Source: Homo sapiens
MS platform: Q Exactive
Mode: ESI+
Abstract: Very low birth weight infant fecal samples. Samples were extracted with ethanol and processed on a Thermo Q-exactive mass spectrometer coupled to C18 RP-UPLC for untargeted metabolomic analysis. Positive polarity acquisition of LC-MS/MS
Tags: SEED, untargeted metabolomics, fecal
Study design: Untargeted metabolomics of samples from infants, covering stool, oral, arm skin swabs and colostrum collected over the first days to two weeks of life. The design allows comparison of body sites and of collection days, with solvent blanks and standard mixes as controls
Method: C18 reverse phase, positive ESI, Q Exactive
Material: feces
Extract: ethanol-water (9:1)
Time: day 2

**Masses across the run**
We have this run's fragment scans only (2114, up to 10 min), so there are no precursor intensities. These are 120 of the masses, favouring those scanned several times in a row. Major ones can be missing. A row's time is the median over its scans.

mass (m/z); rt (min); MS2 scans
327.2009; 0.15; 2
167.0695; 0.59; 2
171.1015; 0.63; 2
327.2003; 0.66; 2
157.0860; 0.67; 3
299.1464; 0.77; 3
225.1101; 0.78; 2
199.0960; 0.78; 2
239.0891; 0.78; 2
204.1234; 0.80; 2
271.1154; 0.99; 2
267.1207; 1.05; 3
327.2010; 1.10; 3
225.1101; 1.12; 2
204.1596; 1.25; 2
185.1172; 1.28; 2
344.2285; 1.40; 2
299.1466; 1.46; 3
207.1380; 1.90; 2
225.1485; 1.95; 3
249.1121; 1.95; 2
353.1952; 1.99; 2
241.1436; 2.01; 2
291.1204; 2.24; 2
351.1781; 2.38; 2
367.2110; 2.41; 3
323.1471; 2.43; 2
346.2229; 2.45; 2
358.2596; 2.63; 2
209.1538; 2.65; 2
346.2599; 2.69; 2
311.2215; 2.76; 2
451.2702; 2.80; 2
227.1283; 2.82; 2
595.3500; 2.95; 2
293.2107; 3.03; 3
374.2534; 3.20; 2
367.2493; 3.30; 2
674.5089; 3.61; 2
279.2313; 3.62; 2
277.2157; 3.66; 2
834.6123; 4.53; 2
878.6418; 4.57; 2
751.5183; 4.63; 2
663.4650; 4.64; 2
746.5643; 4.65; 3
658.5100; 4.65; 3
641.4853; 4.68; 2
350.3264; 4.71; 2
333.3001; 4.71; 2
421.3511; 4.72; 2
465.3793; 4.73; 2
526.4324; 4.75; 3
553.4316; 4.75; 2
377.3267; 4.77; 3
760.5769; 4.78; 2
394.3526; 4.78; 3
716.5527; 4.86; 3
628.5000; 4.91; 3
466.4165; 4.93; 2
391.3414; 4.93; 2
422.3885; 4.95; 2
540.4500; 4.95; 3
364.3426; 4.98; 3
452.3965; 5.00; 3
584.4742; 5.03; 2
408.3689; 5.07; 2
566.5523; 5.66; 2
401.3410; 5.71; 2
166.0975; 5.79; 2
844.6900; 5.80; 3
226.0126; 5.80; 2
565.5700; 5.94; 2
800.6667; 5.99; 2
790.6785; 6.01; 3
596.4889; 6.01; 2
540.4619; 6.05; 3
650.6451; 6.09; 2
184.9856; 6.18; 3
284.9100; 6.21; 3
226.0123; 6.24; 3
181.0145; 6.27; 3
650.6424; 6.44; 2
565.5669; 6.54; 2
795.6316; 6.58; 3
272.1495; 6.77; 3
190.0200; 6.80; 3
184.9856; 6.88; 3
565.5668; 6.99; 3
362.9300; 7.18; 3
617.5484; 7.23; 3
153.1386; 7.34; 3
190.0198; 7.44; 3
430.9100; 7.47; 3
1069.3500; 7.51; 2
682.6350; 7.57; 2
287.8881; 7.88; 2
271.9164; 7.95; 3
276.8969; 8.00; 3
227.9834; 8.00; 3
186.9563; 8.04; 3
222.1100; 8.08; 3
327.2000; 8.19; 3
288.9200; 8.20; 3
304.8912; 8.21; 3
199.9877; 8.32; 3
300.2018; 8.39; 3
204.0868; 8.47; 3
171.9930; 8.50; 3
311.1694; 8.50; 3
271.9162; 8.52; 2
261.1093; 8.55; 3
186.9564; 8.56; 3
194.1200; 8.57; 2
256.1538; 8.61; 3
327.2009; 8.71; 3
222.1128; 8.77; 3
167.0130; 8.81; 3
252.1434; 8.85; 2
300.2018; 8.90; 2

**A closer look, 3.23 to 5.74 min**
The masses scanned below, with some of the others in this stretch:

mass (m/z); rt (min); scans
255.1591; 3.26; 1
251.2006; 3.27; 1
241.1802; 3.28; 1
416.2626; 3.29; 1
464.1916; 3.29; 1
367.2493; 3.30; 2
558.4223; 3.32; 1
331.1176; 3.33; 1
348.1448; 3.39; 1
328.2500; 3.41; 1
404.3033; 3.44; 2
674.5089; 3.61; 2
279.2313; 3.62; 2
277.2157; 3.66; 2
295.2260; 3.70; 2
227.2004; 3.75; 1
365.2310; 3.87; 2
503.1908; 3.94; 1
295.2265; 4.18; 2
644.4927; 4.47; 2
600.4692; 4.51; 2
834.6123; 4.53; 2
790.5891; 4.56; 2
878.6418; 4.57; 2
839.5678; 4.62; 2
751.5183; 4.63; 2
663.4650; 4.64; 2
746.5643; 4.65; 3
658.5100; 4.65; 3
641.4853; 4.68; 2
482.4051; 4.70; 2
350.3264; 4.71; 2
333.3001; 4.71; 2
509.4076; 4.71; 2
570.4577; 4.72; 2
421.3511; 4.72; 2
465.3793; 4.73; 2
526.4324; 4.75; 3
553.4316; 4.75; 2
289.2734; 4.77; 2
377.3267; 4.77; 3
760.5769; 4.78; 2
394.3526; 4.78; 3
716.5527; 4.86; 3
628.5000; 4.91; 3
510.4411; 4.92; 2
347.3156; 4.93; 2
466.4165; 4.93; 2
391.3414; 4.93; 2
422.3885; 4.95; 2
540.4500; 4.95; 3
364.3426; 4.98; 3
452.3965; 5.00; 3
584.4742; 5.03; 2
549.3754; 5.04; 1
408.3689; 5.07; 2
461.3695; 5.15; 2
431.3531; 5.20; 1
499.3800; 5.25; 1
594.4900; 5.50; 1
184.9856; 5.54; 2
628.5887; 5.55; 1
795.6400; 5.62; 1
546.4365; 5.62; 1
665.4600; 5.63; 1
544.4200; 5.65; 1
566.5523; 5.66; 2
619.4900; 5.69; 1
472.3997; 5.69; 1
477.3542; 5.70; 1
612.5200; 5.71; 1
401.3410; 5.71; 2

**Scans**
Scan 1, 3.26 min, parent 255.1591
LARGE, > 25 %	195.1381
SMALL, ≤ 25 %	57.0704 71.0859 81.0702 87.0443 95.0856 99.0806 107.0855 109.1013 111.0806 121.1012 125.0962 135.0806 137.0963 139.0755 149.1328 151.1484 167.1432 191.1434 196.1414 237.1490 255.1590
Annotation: Ion formula C14H23O4+; adduct and structure open. Estimated probability 0.99.
Assigned peaks: m/z 57.0704 C4H9+; m/z 71.0859 C5H11+; m/z 81.0702 C6H9+; m/z 87.0443 C4H7O2+; m/z 95.0856 C7H11+; m/z 99.0806 C6H11O+; m/z 107.0855 C8H11+; m/z 109.1013 C8H13+; m/z 111.0806 C7H11O+; m/z 121.1012 C9H13+; m/z 125.0962 C8H13O+; m/z 135.0806 C9H11O+; m/z 137.0963 C9H13O+; m/z 139.0755 C8H11O2+; m/z 149.1328 C11H17+; m/z 151.1484 C11H19+; m/z 167.1432 C11H19O+ loss of C3H4O3; m/z 195.1381 C12H19O2+ loss of C2H4O2; m/z 237.1490 C14H21O3+ loss of H2O; m/z 255.1590 precursor

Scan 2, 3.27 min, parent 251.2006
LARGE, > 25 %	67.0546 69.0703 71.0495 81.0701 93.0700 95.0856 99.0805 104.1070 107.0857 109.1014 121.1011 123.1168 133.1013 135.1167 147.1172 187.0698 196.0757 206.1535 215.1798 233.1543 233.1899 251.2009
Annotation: Ion formula C16H27O2+; adduct and structure open. Estimated probability 1.00.
Assigned peaks: m/z 67.0546 C5H7+; m/z 69.0703 C5H9+; m/z 71.0495 C4H7O+; m/z 81.0701 C6H9+; m/z 93.0700 C7H9+; m/z 95.0856 C7H11+; m/z 99.0805 C6H11O+; m/z 107.0857 C8H11+; m/z 109.1014 C8H13+; m/z 121.1011 C9H13+; m/z 123.1168 C9H15+; m/z 133.1013 C10H13+; m/z 135.1167 C10H15+; m/z 147.1172 C11H15+; m/z 215.1798 C16H23+ loss of 2 H2O; m/z 233.1899 C16H25O+ loss of H2O; m/z 251.2009 precursor

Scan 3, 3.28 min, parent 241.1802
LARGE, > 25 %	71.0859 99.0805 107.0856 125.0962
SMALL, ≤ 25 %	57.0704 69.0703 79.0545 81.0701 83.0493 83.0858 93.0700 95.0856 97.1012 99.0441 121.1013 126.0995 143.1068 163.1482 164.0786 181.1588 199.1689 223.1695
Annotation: C14H25O3+; most likely C14H24O3 as [M+H]+. No structure assigned. Estimated probability 0.81.
Assigned peaks: m/z 57.0704 C4H9+; m/z 69.0703 C5H9+; m/z 71.0859 C5H11+; m/z 79.0545 C6H7+; m/z 81.0701 C6H9+; m/z 83.0493 C5H7O+; m/z 83.0858 C6H11+; m/z 93.0700 C7H9+; m/z 95.0856 C7H11+; m/z 97.1012 C7H13+; m/z 99.0441 C5H7O2+; m/z 99.0805 C6H11O+; m/z 107.0856 C8H11+; m/z 121.1013 C9H13+; m/z 125.0962 C8H13O+; m/z 143.1068 C8H15O2+ loss of C6H10O; m/z 163.1482 C12H19+ loss of C2H6O3; m/z 181.1588 C12H21O+ loss of C2H4O2; m/z 199.1689 C12H23O2+ loss of C2H2O; m/z 223.1695 C14H23O2+ loss of H2O

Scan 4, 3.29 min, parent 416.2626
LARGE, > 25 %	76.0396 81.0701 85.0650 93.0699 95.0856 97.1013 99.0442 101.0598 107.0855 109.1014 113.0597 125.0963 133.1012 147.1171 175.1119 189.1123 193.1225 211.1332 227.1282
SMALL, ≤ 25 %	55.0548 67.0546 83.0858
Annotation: Ion formula C21H38NO7+; adduct and structure open. Estimated probability 0.98.
Assigned peaks: m/z 55.0548 C4H7+; m/z 67.0546 C5H7+; m/z 81.0701 C6H9+; m/z 83.0858 C6H11+; m/z 85.0650 C5H9O+; m/z 93.0699 C7H9+; m/z 95.0856 C7H11+; m/z 97.1013 C7H13+; m/z 99.0442 C5H7O2+; m/z 101.0598 C5H9O2+; m/z 107.0855 C8H11+; m/z 109.1014 C8H13+; m/z 113.0597 C6H9O2+; m/z 125.0963 C8H13O+; m/z 133.1012 C10H13+; m/z 147.1171 C11H15+; m/z 175.1119 C12H15O+; m/z 189.1123 C9H17O4+; m/z 193.1225 C12H17O2+; m/z 211.1332 C12H19O3+; m/z 227.1282 C12H19O4+

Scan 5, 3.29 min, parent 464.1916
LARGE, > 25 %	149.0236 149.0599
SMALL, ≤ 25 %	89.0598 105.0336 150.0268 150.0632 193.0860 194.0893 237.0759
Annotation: C23H30NO9+; most likely C23H26O9 as [M+NH4]+. No structure assigned. Estimated probability 0.99. Class: Benzene and substituted derivatives.
Structure candidates for C23H26O9 [M+NH4]+, most likely first: O=C(OCCOCCOC(=O)c1ccccc1C(=O)OCCOCCO)c1ccccc1 (in silico): 0.23; none of these: 0.77
Assigned peaks: m/z 89.0598 C4H9O2+; m/z 105.0336 C7H5O+; m/z 149.0236 C8H5O3+; m/z 149.0599 C9H9O2+; m/z 193.0860 C11H13O3+

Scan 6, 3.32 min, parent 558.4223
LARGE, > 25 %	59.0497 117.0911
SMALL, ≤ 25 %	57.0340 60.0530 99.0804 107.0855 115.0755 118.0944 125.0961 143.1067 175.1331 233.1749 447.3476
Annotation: [M+NH4]+ of C27H56O10: PPG (9), CC(O)COC(C)COC(C)COC(C)COC(C)COC(C)COC(C)COC(C)COC(C)CO. Estimated probability 0.90. Class: Organooxygen compounds.
Structure candidates for C27H56O10 [M+NH4]+, most likely first: PPG (9), CC(O)COC(C)COC(C)COC(C)COC(C)COC(C)COC(C)COC(C)COC(C)CO: 0.90; none of these: 0.10
Assigned peaks: m/z 57.0340 C3H5O+; m/z 59.0497 C3H7O+; m/z 117.0911 C6H13O2+; m/z 175.1331 C9H19O3+; m/z 233.1749 C12H25O4+

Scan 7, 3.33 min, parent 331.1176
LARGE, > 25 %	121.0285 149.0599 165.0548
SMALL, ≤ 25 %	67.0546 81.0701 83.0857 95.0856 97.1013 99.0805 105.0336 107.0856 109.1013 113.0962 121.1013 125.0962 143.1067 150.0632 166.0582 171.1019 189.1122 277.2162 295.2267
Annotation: C18H19O6+; most likely C18H18O6 as [M+H]+. No structure assigned. Estimated probability 0.98. Class: Benzene and substituted derivatives.
Structure candidates for C18H18O6 [M+H]+, most likely first: O=C(OCCOCCOC(=O)c1ccc(O)cc1)c1ccccc1 (in silico): 0.15; O=C(OCCOCCOC(=O)c1ccccc1O)c1ccccc1 (in silico): 0.03; none of these: 0.82
Assigned peaks: m/z 81.0701 C6H9+; m/z 95.0856 C7H11+; m/z 97.1013 C7H13+; m/z 105.0336 C7H5O+; m/z 107.0856 C8H11+; m/z 121.0285 C7H5O2+; m/z 125.0962 C8H13O+; m/z 149.0599 C9H9O2+; m/z 165.0548 C9H9O3+

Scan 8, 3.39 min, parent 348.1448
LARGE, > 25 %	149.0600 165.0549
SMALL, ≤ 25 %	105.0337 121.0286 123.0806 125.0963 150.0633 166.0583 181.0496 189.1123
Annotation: Elutes with scan 7, and the two masses fit one molecule, C18H18O6, as [M+H]+ there and [M+NH4]+ here. The ion is then C18H22NO6+.
Structure candidates for C18H18O6 [M+NH4]+, most likely first: O=C(OCCOCCOC(=O)c1ccc(O)cc1)c1ccccc1 (in silico): 0.06; O=C(OCCOCCOC(=O)c1ccccc1O)c1ccccc1 (in silico): 0.04; none of these: 0.90
Assigned peaks: m/z 105.0337 C7H5O+; m/z 121.0286 C7H5O2+; m/z 149.0600 C9H9O2+; m/z 165.0549 C9H9O3+

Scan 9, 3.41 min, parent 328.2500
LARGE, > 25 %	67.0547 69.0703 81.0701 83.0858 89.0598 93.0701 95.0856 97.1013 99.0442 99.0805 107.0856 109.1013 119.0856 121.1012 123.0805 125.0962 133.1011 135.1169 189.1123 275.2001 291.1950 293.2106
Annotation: C18H34NO4+; most likely C18H30O4 as [M+NH4]+. No structure assigned. Estimated probability 0.87.
Assigned peaks: m/z 67.0547 C5H7+; m/z 69.0703 C5H9+; m/z 81.0701 C6H9+; m/z 83.0858 C6H11+; m/z 93.0701 C7H9+; m/z 95.0856 C7H11+; m/z 97.1013 C7H13+; m/z 99.0442 C5H7O2+; m/z 99.0805 C6H11O+; m/z 107.0856 C8H11+; m/z 109.1013 C8H13+; m/z 119.0856 C9H11+; m/z 121.1012 C9H13+; m/z 123.0805 C8H11O+; m/z 125.0962 C8H13O+; m/z 133.1011 C10H13+; m/z 135.1169 C10H15+; m/z 189.1123 C9H17O4+; m/z 275.2001 C18H27O2+ loss of 2 H2O + NH3; m/z 293.2106 C18H29O3+ loss of H2O + NH3

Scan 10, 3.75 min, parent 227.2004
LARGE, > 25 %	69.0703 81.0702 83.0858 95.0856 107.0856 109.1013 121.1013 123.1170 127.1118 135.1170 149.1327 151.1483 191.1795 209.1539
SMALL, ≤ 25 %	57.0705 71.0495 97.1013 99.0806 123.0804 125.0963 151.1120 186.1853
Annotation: C14H27O2+; most likely C14H26O2 as [M+H]+. No structure assigned. Estimated probability 0.92.
Assigned peaks: m/z 57.0705 C4H9+; m/z 69.0703 C5H9+; m/z 71.0495 C4H7O+; m/z 81.0702 C6H9+; m/z 83.0858 C6H11+; m/z 95.0856 C7H11+; m/z 97.1013 C7H13+; m/z 99.0806 C6H11O+; m/z 107.0856 C8H11+; m/z 109.1013 C8H13+; m/z 121.1013 C9H13+; m/z 123.0804 C8H11O+; m/z 123.1170 C9H15+; m/z 125.0963 C8H13O+; m/z 127.1118 C8H15O+; m/z 149.1327 C11H17+; m/z 151.1483 C11H19+ loss of C3H8O2; m/z 191.1795 C14H23+ loss of 2 H2O

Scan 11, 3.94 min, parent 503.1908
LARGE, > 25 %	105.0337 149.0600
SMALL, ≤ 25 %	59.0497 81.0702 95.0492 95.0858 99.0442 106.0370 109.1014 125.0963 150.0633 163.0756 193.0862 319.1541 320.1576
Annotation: C26H31O10+; most likely C26H30O10 as [M+H]+. No structure assigned. Estimated probability 0.93.
Structure candidates for C26H30O10 [M+H]+, most likely first: O=C(CCC(=O)OCCOCCOC(=O)c1ccccc1)OCCOCCOC(=O)c1ccccc1 (in silico): 0.22; none of these: 0.78
Assigned peaks: m/z 99.0442 C5H7O2+; m/z 105.0337 C7H5O+; m/z 149.0600 C9H9O2+; m/z 163.0756 C10H11O2+; m/z 193.0862 C11H13O3+; m/z 319.1541 C18H23O5+

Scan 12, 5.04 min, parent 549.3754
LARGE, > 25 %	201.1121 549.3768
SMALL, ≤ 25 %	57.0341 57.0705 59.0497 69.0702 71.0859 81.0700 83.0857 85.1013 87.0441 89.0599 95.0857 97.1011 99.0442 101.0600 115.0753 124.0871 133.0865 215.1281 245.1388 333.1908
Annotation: C30H54NaO7+; most likely C30H54O7 as [M+Na]+. No structure assigned. Another ion of the same compound would help confirm this. Estimated probability 0.93.
Assigned peaks: m/z 57.0341 C3H5O+; m/z 57.0705 C4H9+; m/z 59.0497 C3H7O+; m/z 69.0702 C5H9+; m/z 71.0859 C5H11+; m/z 81.0700 C6H9+; m/z 83.0857 C6H11+; m/z 85.1013 C6H13+; m/z 87.0441 C4H7O2+; m/z 95.0857 C7H11+; m/z 97.1011 C7H13+; m/z 99.0442 C5H7O2+; m/z 101.0600 C5H9O2+; m/z 115.0753 C6H11O2+; m/z 201.1121 C10H17O4+; m/z 215.1281 C11H19O4+; m/z 245.1388 C12H21O5+; m/z 549.3768 precursor

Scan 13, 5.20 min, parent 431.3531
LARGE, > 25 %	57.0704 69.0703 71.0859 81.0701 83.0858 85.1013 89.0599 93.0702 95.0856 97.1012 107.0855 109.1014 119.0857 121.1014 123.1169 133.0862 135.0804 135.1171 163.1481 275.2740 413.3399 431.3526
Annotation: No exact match. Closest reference: Ergosterol peroxide, CC(C)C(C)C=CC(C)C1CCC2C1(C)CCC1C23C=CC2(CC(O)CCC12C)OO3 ([M+H]+ 429.3363), shifted by +2.0157 (+H2). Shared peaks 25, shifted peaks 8. Ion C28H47O3+, neutral C28H46O3. The formula is firmer than the structure.
Assigned peaks: m/z 57.0704 C4H9+; m/z 69.0703 C5H9+; m/z 71.0859 C5H11+; m/z 81.0701 C6H9+; m/z 83.0858 C6H11+; m/z 85.1013 C6H13+; m/z 93.0702 C7H9+; m/z 95.0856 C7H11+; m/z 97.1012 C7H13+; m/z 107.0855 C8H11+; m/z 109.1014 C8H13+; m/z 119.0857 C9H11+; m/z 121.1014 C9H13+; m/z 123.1169 C9H15+; m/z 135.0804 C9H11O+; m/z 135.1171 C10H15+; m/z 163.1481 C12H19+; m/z 413.3399 C28H45O2+ loss of H2O; m/z 431.3526 precursor

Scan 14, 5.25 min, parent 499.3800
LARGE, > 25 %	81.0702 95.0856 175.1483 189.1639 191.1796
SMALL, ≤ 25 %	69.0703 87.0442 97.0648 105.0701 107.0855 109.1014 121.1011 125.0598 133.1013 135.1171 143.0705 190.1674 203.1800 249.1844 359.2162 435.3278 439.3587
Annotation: Tentative composition C32H51O4+. Estimated probability 0.59.
Assigned peaks: m/z 69.0703 C5H9+; m/z 81.0702 C6H9+; m/z 87.0442 C4H7O2+; m/z 95.0856 C7H11+; m/z 97.0648 C6H9O+; m/z 105.0701 C8H9+; m/z 107.0855 C8H11+; m/z 109.1014 C8H13+; m/z 121.1011 C9H13+; m/z 125.0598 C7H9O2+; m/z 133.1013 C10H13+; m/z 135.1171 C10H15+; m/z 143.0705 C7H11O3+; m/z 175.1483 C13H19+; m/z 189.1639 C14H21+; m/z 191.1796 C14H23+; m/z 203.1800 C15H23+; m/z 249.1844 C16H25O2+; m/z 435.3278 C30H43O2+; m/z 439.3587 C30H47O2+ loss of C2H4O2

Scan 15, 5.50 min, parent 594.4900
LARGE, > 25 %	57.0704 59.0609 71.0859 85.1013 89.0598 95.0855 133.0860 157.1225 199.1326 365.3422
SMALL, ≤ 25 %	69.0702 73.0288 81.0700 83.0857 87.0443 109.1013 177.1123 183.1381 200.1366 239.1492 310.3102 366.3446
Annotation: Small ions: 109.1013 C8H13+, 95.0855 C7H11+, 89.0598 C4H9O2+, 87.0443 C4H7O2+, 85.1013 C6H13+, 83.0857 C6H11+, 81.0700 C6H9+, 73.0288 C3H5O2+, 71.0859 C5H11+, 69.0702 C5H9+, 59.0609 C2H7N2+, 57.0704 C4H9+. Commonly read as 89.0598 (polyethylene glycol unit), though other structures fit. Formula: undetermined. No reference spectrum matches.

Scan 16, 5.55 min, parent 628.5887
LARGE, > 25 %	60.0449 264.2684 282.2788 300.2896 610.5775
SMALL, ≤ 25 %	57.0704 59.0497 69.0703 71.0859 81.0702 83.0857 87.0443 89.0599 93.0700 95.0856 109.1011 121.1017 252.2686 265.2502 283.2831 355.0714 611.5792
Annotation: Ion formula C38H78NO5+; adduct and structure open. Estimated probability 1.00. Class: Sphingolipids.
Assigned peaks: m/z 57.0704 C4H9+; m/z 59.0497 C3H7O+; m/z 60.0449 C2H6NO+; m/z 69.0703 C5H9+; m/z 71.0859 C5H11+; m/z 81.0702 C6H9+; m/z 83.0857 C6H11+; m/z 87.0443 C4H7O2+; m/z 93.0700 C7H9+; m/z 95.0856 C7H11+; m/z 109.1011 C8H13+; m/z 121.1017 C9H13+; m/z 252.2686 C17H34N+; m/z 264.2684 C18H34N+; m/z 282.2788 C18H36NO+; m/z 300.2896 C18H38NO2+; m/z 610.5775 C38H76NO4+ loss of H2O

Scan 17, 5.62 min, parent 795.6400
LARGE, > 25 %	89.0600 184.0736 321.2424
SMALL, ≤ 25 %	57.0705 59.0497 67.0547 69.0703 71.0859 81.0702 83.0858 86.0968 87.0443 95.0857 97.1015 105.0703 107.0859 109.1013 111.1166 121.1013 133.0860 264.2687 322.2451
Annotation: Small ions: 109.1013 C8H13+, 107.0859 C8H11+, 97.1015 C7H13+, 95.0857 C7H11+, 89.0600 C4H9O2+, 87.0443 C4H7O2+, 86.0968 C5H12N+, 83.0858 C6H11+, 81.0702 C6H9+, 71.0859 C5H11+, 69.0703 C5H9+, 57.0705 C4H9+. Commonly read as 89.0600 (polyethylene glycol unit), though other structures fit. Formula: undetermined. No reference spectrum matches.

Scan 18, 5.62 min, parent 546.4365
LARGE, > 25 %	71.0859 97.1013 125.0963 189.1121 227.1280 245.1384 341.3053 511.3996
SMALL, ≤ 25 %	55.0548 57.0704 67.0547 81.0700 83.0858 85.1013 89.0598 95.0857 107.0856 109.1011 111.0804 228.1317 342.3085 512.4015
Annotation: C30H60NO7+; most likely C30H56O7 as [M+NH4]+. No structure assigned. Estimated probability 0.99. Class: Glycerolipids.
Assigned peaks: m/z 55.0548 C4H7+; m/z 57.0704 C4H9+; m/z 67.0547 C5H7+; m/z 71.0859 C5H11+; m/z 81.0700 C6H9+; m/z 83.0858 C6H11+; m/z 85.1013 C6H13+; m/z 95.0857 C7H11+; m/z 97.1013 C7H13+; m/z 107.0856 C8H11+; m/z 109.1011 C8H13+; m/z 111.0804 C7H11O+; m/z 125.0963 C8H13O+; m/z 189.1121 C9H17O4+; m/z 227.1280 C12H19O4+; m/z 245.1384 C12H21O5+; m/z 341.3053 C21H41O3+; m/z 511.3996 C30H55O6+ loss of H2O + NH3

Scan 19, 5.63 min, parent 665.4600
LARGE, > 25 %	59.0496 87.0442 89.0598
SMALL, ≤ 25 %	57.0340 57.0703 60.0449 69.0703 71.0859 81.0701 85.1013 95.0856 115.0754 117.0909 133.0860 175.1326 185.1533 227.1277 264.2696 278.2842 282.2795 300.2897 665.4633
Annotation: Tentative composition C36H66NaO9+.
Assigned peaks: m/z 57.0340 C3H5O+; m/z 57.0703 C4H9+; m/z 59.0496 C3H7O+; m/z 69.0703 C5H9+; m/z 71.0859 C5H11+; m/z 81.0701 C6H9+; m/z 85.1013 C6H13+; m/z 87.0442 C4H7O2+; m/z 95.0856 C7H11+; m/z 115.0754 C6H11O2+; m/z 117.0909 C6H13O2+; m/z 175.1326 C9H19O3+; m/z 185.1533 C11H21O2+; m/z 227.1277 C12H19O4+; m/z 665.4633 precursor

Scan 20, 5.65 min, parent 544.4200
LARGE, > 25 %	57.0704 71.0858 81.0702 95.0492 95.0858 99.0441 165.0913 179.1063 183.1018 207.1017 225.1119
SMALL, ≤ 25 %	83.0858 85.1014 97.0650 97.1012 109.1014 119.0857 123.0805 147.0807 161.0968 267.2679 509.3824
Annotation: C30H58NO7+; most likely C30H54O7 as [M+NH4]+. No structure assigned. Estimated probability 0.84.
Assigned peaks: m/z 57.0704 C4H9+; m/z 71.0858 C5H11+; m/z 81.0702 C6H9+; m/z 83.0858 C6H11+; m/z 85.1014 C6H13+; m/z 95.0492 C6H7O+; m/z 95.0858 C7H11+; m/z 97.0650 C6H9O+; m/z 97.1012 C7H13+; m/z 99.0441 C5H7O2+; m/z 109.1014 C8H13+; m/z 119.0857 C9H11+; m/z 123.0805 C8H11O+; m/z 147.0807 C10H11O+; m/z 161.0968 C11H13O+; m/z 165.0913 C10H13O2+; m/z 179.1063 C11H15O2+; m/z 183.1018 C10H15O3+; m/z 207.1017 C12H15O3+; m/z 225.1119 C12H17O4+; m/z 267.2679 C18H35O+; m/z 509.3824 C30H53O6+ loss of H2O + NH3

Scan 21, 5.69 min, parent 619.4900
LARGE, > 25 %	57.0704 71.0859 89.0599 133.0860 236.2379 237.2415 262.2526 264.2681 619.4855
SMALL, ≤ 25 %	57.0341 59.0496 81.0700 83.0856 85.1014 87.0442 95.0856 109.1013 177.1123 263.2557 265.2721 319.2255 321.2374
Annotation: C36H68NaO6+; most likely C36H68O6 as [M+Na]+. No structure assigned. A better scan would help confirm this. Estimated probability 0.85.
Assigned peaks: m/z 57.0341 C3H5O+; m/z 57.0704 C4H9+; m/z 59.0496 C3H7O+; m/z 71.0859 C5H11+; m/z 81.0700 C6H9+; m/z 83.0856 C6H11+; m/z 85.1014 C6H13+; m/z 87.0442 C4H7O2+; m/z 95.0856 C7H11+; m/z 109.1013 C8H13+; m/z 619.4855 precursor

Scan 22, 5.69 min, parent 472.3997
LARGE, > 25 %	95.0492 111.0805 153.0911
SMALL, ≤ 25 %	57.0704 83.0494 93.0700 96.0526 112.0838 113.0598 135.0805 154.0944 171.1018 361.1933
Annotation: C27H54NO5+; most likely C27H50O5 as [M+NH4]+. No structure assigned. A better scan would help confirm this. Estimated probability 0.71.
Assigned peaks: m/z 93.0700 C7H9+; m/z 95.0492 C6H7O+; m/z 111.0805 C7H11O+; m/z 113.0598 C6H9O2+; m/z 135.0805 C9H11O+; m/z 153.0911 C9H13O2+

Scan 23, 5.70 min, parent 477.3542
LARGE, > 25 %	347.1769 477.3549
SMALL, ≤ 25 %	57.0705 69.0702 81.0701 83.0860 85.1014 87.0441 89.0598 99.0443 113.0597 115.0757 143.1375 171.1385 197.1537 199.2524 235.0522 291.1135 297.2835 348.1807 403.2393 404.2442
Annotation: Comes out with scan 22, and together they fit one molecule, C27H50O5, as [M+NH4]+ there and [M+Na]+ here. That would make the ion C27H50NaO5+.

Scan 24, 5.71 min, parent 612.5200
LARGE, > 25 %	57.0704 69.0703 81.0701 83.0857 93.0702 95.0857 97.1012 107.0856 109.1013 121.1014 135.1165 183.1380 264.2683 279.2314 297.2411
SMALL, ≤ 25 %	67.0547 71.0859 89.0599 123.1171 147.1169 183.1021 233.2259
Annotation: Tentative composition C36H70NO6+. Estimated probability 0.56.
Assigned peaks: m/z 57.0704 C4H9+; m/z 67.0547 C5H7+; m/z 69.0703 C5H9+; m/z 71.0859 C5H11+; m/z 81.0701 C6H9+; m/z 83.0857 C6H11+; m/z 93.0702 C7H9+; m/z 95.0857 C7H11+; m/z 97.1012 C7H13+; m/z 107.0856 C8H11+; m/z 109.1013 C8H13+; m/z 121.1014 C9H13+; m/z 123.1171 C9H15+; m/z 135.1165 C10H15+; m/z 147.1169 C11H15+; m/z 183.1021 C10H15O3+; m/z 183.1380 C11H19O2+; m/z 233.2259 C17H29+; m/z 264.2683 C18H34N+; m/z 279.2314 C18H31O2+; m/z 297.2411 C18H33O3+

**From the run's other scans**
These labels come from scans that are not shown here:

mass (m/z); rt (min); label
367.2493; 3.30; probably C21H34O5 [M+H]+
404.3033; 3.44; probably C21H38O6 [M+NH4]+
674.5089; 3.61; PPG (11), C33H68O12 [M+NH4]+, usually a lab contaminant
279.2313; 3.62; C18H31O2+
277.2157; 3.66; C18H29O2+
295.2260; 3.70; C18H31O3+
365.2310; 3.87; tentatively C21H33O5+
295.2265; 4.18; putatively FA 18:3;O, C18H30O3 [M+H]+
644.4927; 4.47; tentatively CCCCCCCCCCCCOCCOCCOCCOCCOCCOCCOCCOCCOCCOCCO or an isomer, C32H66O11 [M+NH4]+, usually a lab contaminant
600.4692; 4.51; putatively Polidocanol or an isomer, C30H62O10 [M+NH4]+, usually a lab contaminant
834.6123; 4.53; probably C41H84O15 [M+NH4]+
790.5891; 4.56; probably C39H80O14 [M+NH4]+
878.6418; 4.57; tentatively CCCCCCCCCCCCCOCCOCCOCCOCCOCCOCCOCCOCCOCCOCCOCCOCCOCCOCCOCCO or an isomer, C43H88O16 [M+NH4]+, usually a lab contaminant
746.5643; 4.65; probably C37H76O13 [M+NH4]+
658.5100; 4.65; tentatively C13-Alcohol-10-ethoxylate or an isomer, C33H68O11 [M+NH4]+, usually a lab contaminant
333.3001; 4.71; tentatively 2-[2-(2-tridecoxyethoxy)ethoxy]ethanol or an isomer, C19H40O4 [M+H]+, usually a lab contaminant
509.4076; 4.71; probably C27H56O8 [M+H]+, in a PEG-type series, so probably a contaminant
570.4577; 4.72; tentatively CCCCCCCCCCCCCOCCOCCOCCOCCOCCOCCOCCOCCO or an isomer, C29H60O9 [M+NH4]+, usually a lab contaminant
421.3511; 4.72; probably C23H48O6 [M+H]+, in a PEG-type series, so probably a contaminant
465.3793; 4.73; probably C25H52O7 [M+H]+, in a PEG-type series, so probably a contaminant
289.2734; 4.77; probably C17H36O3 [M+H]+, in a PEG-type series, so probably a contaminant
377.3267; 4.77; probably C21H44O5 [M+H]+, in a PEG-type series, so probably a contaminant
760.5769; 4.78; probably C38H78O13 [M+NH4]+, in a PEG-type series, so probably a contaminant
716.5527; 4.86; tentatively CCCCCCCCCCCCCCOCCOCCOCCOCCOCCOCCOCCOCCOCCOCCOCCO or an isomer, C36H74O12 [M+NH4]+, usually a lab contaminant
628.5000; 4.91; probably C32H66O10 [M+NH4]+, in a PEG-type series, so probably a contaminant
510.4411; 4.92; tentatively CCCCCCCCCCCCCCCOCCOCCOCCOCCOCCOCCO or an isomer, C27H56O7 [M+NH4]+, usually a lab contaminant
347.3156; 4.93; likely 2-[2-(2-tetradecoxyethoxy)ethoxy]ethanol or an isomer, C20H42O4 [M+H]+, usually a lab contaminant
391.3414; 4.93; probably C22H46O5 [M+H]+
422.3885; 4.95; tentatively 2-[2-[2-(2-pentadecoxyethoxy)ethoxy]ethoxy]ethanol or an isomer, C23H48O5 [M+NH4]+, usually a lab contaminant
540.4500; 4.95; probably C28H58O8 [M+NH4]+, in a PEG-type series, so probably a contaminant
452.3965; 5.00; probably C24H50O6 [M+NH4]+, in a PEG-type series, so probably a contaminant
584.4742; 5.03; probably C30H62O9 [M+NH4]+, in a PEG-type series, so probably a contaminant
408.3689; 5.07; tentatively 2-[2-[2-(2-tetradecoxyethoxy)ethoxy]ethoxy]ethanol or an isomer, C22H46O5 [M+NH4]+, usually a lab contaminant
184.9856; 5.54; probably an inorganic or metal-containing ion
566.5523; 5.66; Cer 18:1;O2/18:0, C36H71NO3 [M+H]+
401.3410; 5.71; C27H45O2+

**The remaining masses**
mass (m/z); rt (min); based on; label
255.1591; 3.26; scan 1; C14H23O4+
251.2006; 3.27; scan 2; C16H27O2+
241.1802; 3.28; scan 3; probably C14H24O3 [M+H]+
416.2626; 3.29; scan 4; C21H38NO7+
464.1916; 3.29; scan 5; probably C23H26O9 [M+NH4]+
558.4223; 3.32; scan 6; PPG (9), C27H56O10 [M+NH4]+, usually a lab contaminant
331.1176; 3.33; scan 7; probably C18H18O6 [M+H]+
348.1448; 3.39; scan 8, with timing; probably [M+NH4]+ of the molecule that gives 331.1176 (C18H18O6)
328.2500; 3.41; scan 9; probably C18H30O4 [M+NH4]+
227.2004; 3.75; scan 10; probably C14H26O2 [M+H]+
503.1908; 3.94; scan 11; probably C26H30O10 [M+H]+
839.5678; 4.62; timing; probably [M+Na]+ of the molecule that gives 834.6123 (C41H84O15)
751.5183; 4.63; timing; probably [M+Na]+ of the molecule that gives 746.5643 (C37H76O13)
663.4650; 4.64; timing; probably [M+Na]+ of the molecule that gives 658.5100 (tentatively C13-Alcohol-10-ethoxylate or an isomer), usually a lab contaminant
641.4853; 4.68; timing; probably [M+H]+ of the molecule that gives 658.5100 (tentatively C13-Alcohol-10-ethoxylate or an isomer), usually a lab contaminant
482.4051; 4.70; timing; probably [M+NH4]+ of the molecule that gives 465.3793 (C25H52O7), in a PEG-type series, so probably a contaminant
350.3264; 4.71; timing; probably [M+NH4]+ of the molecule that gives 333.3001 (tentatively 2-[2-(2-tridecoxyethoxy)ethoxy]ethanol or an isomer), usually a lab contaminant
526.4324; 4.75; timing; probably [M+NH4]+ of the molecule that gives 509.4076 (C27H56O8), in a PEG-type series, so probably a contaminant
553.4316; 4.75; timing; probably [M+H]+ of the molecule that gives 570.4577 (tentatively CCCCCCCCCCCCCOCCOCCOCCOCCOCCOCCOCCOCCO or an isomer), usually a lab contaminant
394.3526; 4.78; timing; probably [M+NH4]+ of the molecule that gives 377.3267 (C21H44O5), in a PEG-type series, so probably a contaminant
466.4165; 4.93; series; probably an ethoxylated polymer, one of a series with steps of C2H4O
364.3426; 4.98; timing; probably [M+NH4]+ of the molecule that gives 347.3156 (likely 2-[2-(2-tetradecoxyethoxy)ethoxy]ethanol or an isomer), usually a lab contaminant
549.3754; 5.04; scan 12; probably C30H54O7 [M+Na]+
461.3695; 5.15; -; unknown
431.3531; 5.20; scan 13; probably C28H46O3 [M+H]+
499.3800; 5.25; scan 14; tentatively C32H51O4+
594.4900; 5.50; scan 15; unknown
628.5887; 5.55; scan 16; C38H78NO5+
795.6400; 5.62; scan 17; unknown
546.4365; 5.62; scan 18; probably C30H56O7 [M+NH4]+
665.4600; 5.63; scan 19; tentatively C36H66NaO9+
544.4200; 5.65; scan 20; probably C30H54O7 [M+NH4]+
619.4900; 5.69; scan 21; probably C36H68O6 [M+Na]+
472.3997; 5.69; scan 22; probably C27H50O5 [M+NH4]+
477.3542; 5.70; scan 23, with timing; probably [M+Na]+ of the molecule that gives 472.3997 (C27H50O5)
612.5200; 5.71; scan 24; tentatively C36H70NO6+

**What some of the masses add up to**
- At 3.33 min, 2 masses probably come from one molecule, C18H18O6: 331.1176 [M+H]+ and 348.1448 [M+NH4]+.
- At 4.53 min, 2 masses probably come from one molecule, C41H84O15: 834.6123 [M+NH4]+ and 839.5678 [M+Na]+.
- At 4.65 min, 2 masses probably come from one molecule, C37H76O13: 746.5643 [M+NH4]+ and 751.5183 [M+Na]+.
- At 4.65 min, 3 masses probably come from one molecule, tentatively C13-Alcohol-10-ethoxylate or an isomer (C33H68O11), usually a lab contaminant: 658.5100 [M+NH4]+, 641.4853 [M+H]+ and 663.4650 [M+Na]+.
- At 4.71 min, 2 masses probably come from one molecule, tentatively 2-[2-(2-tridecoxyethoxy)ethoxy]ethanol or an isomer (C19H40O4), usually a lab contaminant: 333.3001 [M+H]+ and 350.3264 [M+NH4]+.
- At 4.71 min, 2 masses probably come from one molecule, C27H56O8, in a PEG-type series, so probably a contaminant: 509.4076 [M+H]+ and 526.4324 [M+NH4]+.
- At 4.72 min, 2 masses probably come from one molecule, tentatively CCCCCCCCCCCCCOCCOCCOCCOCCOCCOCCOCCOCCO or an isomer (C29H60O9), usually a lab contaminant: 570.4577 [M+NH4]+ and 553.4316 [M+H]+.
- At 4.73 min, 2 masses probably come from one molecule, C25H52O7, in a PEG-type series, so probably a contaminant: 465.3793 [M+H]+ and 482.4051 [M+NH4]+.
- At 4.77 min, 2 masses probably come from one molecule, C21H44O5, in a PEG-type series, so probably a contaminant: 377.3267 [M+H]+ and 394.3526 [M+NH4]+.
- At 4.93 min, 2 masses probably come from one molecule, likely 2-[2-(2-tetradecoxyethoxy)ethoxy]ethanol or an isomer (C20H42O4), usually a lab contaminant: 347.3156 [M+H]+ and 364.3426 [M+NH4]+.
- At 5.69 min, 2 masses probably come from one molecule, C27H50O5: 472.3997 [M+NH4]+ and 477.3542 [M+Na]+.